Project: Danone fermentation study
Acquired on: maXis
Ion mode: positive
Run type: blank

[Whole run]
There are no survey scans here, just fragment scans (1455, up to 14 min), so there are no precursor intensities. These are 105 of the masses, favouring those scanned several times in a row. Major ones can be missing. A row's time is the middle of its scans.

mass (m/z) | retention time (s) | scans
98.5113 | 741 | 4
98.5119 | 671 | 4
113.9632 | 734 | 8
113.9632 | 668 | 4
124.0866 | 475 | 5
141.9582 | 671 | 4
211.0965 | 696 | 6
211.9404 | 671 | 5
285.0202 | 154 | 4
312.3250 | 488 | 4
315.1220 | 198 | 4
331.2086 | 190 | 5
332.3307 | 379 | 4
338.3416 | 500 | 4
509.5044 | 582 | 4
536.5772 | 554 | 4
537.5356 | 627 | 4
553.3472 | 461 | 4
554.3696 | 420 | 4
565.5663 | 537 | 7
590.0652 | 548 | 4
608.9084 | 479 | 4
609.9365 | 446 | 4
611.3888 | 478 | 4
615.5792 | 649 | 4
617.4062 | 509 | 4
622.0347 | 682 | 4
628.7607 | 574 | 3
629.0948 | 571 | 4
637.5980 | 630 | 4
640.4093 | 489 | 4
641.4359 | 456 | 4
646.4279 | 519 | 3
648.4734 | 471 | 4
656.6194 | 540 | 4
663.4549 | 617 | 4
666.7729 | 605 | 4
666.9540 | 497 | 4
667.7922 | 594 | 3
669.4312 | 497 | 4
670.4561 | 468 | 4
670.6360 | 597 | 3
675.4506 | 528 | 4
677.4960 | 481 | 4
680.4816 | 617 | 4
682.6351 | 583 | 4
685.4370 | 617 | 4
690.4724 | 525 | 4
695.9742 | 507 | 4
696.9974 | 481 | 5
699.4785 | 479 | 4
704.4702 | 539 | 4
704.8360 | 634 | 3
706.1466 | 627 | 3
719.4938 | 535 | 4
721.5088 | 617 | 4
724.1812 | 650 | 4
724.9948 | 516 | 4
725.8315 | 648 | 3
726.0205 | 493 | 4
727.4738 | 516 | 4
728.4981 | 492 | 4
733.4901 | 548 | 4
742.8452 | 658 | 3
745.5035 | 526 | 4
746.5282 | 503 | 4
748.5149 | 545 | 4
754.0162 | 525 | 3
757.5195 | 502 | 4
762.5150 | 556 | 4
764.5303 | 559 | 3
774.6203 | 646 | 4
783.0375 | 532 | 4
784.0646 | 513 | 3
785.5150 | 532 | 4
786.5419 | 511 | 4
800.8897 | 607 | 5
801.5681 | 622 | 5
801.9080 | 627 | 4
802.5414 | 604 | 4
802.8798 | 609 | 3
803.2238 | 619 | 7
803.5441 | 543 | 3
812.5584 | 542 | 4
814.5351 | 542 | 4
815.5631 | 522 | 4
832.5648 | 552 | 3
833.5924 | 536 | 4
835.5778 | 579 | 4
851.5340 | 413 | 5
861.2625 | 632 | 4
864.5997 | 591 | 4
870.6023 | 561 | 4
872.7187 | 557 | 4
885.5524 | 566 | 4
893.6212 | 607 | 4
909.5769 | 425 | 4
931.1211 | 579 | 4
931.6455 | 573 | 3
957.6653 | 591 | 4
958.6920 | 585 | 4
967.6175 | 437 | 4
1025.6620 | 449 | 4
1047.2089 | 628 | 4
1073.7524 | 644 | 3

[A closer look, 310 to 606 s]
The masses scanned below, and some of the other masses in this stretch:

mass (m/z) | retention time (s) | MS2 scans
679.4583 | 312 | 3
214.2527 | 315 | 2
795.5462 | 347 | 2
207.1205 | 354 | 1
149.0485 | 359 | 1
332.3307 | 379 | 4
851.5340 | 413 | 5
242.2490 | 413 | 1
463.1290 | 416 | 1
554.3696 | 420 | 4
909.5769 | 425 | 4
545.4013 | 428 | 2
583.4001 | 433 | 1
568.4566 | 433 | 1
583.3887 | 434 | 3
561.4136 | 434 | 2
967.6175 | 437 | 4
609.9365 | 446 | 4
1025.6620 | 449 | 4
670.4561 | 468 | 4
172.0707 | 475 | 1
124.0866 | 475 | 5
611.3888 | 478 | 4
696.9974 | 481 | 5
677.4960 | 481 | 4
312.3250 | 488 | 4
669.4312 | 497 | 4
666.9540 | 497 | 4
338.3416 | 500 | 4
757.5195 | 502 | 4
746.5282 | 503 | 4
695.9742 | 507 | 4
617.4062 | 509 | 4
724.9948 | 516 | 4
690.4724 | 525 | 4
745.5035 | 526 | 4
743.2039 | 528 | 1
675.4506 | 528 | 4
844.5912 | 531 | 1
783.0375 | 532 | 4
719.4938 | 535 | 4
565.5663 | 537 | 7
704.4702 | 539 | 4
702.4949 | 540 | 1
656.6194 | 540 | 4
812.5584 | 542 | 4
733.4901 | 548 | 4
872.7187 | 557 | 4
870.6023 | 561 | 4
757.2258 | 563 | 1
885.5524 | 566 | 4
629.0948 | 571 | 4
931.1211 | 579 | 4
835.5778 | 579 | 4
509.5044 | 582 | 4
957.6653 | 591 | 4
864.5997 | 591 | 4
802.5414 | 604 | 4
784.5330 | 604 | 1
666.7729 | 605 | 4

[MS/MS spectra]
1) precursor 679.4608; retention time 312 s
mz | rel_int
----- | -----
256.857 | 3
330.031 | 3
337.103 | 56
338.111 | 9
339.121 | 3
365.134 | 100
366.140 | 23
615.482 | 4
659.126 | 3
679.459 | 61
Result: Tentative composition C33H68NaO12+. Another ion of the same compound would help confirm this.

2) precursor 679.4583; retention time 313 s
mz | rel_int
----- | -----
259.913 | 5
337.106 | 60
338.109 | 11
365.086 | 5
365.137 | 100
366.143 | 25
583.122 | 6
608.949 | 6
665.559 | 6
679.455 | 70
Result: Tentative composition C33H68NaO12+. Another ion of the same compound would help confirm this.

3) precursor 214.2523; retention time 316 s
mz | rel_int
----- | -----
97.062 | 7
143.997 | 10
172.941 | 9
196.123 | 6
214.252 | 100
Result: Tentative composition C14H32N+.

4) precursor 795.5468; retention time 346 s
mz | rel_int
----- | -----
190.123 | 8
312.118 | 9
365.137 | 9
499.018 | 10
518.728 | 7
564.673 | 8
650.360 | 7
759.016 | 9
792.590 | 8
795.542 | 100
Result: Tentative composition C39H80NaO14+. Another ion of the same compound would help confirm this.

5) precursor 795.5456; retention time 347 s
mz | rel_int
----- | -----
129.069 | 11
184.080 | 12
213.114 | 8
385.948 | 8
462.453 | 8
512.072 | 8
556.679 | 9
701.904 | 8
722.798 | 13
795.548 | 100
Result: Tentative composition C39H80NaO14+. Another ion of the same compound would help confirm this.

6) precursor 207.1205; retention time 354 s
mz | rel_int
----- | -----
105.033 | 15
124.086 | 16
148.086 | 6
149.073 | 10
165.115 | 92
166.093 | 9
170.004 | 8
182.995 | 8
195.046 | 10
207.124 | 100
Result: By mass alone: 124.086 C6H10N3+. No formula scored well. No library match.

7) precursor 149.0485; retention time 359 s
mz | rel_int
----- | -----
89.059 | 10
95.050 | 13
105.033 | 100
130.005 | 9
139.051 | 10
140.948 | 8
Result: By mass alone: 95.050 C6H7O+, 89.059 C4H9O2+. No formula scored well. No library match.

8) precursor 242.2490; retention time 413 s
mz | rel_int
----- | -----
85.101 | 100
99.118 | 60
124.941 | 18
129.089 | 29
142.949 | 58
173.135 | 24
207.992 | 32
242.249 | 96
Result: Tentative composition C15H32NO+. This scan alone may not settle the call.

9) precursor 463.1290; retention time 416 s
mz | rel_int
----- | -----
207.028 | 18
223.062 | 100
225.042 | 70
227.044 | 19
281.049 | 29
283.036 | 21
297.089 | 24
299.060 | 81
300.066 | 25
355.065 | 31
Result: No formula scored well. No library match.

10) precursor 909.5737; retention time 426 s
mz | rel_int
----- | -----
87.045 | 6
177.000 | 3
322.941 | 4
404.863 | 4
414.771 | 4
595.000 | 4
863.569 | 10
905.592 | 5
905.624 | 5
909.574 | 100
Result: Neutral losses: CH2O2 to 863.569. By mass alone: 87.045 C4H7O2+. No formula scored well. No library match.

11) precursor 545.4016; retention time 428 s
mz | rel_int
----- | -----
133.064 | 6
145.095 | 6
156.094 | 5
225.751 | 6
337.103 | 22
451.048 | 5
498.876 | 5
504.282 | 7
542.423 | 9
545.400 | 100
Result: Tentative composition C28H58NaO8+. Another ion of the same compound would help confirm this.

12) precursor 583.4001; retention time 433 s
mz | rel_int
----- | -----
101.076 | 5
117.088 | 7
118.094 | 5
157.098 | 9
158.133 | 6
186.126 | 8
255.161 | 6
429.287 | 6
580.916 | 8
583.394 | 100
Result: Tentative composition C34H56NaO6+. Another ion of the same compound would help confirm this.

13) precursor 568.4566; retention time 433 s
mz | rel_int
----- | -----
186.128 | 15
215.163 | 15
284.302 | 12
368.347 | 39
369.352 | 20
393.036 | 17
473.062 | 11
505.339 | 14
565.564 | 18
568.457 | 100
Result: Tentative composition C33H62NO6+. This scan alone may not settle the call.

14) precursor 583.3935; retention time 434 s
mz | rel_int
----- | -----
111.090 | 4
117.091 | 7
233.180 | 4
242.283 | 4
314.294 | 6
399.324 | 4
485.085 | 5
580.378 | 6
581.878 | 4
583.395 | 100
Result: Tentative composition C34H56NaO6+. Another ion of the same compound would help confirm this.

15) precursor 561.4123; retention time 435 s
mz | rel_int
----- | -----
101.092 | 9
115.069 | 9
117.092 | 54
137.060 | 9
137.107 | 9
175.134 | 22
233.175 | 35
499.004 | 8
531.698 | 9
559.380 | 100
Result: Tentative composition C34H57O6+. This scan alone may not settle the call.

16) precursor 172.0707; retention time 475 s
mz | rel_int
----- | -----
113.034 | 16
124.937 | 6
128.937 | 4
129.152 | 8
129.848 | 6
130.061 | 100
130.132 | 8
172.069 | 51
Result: Neutral losses: C2H2O to 130.061. By mass alone: 113.034 C4H5N2O2+. Candidate ion formulas, none certain: C6H10N3O3+ 0.15. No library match.

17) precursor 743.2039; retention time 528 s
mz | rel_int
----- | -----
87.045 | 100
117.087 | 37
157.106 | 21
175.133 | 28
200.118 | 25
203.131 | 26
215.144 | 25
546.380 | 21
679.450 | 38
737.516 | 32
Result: Tentative composition C32H39O20+.

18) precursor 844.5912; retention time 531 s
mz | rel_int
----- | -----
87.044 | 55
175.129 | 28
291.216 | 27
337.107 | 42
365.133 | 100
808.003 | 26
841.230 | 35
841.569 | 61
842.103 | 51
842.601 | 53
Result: By mass alone: 87.044 C4H7O2+. No formula scored well. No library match.

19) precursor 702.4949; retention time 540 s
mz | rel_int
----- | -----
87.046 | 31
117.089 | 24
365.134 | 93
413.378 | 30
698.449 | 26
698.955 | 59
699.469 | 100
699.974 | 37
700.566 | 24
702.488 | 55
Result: No formula scored well. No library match.

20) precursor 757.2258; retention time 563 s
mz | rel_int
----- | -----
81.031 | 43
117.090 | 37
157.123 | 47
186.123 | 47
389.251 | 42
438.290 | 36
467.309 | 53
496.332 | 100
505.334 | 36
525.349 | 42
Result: By mass alone: 157.123 C9H17O2+. No formula scored well. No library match.

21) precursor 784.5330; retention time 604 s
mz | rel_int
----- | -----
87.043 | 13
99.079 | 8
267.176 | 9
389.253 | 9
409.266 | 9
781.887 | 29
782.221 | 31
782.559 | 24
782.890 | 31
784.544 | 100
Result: By mass alone: 87.043 C4H7O2+. No formula scored well. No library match.

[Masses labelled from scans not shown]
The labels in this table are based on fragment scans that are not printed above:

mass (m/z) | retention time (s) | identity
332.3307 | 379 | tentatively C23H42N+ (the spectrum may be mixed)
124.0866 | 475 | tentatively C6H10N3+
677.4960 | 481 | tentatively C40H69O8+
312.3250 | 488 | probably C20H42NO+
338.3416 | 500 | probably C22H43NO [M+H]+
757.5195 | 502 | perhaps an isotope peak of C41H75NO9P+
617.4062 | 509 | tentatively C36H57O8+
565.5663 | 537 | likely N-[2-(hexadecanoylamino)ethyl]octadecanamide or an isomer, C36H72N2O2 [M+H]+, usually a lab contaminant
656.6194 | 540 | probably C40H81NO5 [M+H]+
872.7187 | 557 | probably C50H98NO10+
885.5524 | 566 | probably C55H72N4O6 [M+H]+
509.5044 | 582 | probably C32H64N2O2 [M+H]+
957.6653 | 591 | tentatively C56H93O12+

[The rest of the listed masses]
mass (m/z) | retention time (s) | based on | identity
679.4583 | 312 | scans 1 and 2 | tentatively C33H68NaO12+
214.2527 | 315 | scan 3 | tentatively C14H32N+
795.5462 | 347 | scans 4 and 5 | tentatively C39H80NaO14+
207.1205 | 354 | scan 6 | not assigned
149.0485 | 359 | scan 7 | not assigned
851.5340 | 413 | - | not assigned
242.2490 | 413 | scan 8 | tentatively C15H32NO+
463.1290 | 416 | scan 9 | not assigned
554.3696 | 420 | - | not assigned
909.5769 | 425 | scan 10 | not assigned
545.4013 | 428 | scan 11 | tentatively C28H58NaO8+
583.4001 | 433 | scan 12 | tentatively C34H56NaO6+
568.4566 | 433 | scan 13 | tentatively C33H62NO6+
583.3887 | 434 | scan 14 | tentatively C34H56NaO6+
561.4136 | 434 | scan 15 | tentatively C34H57O6+
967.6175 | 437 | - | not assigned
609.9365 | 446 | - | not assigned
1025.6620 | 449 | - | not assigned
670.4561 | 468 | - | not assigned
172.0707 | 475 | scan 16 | not assigned
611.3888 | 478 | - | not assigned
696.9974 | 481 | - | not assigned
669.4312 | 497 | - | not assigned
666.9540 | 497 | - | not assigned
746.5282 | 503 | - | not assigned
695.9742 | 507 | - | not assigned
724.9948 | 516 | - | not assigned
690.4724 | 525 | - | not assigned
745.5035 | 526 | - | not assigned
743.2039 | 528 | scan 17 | tentatively C32H39O20+
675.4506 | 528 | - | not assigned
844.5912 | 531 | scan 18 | not assigned
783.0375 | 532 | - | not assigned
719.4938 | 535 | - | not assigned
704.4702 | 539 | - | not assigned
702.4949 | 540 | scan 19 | not assigned
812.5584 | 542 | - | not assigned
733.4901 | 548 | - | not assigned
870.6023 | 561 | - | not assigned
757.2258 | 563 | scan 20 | not assigned
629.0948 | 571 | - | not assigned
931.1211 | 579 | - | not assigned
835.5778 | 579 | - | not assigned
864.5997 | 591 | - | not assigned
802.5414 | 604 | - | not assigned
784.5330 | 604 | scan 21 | not assigned
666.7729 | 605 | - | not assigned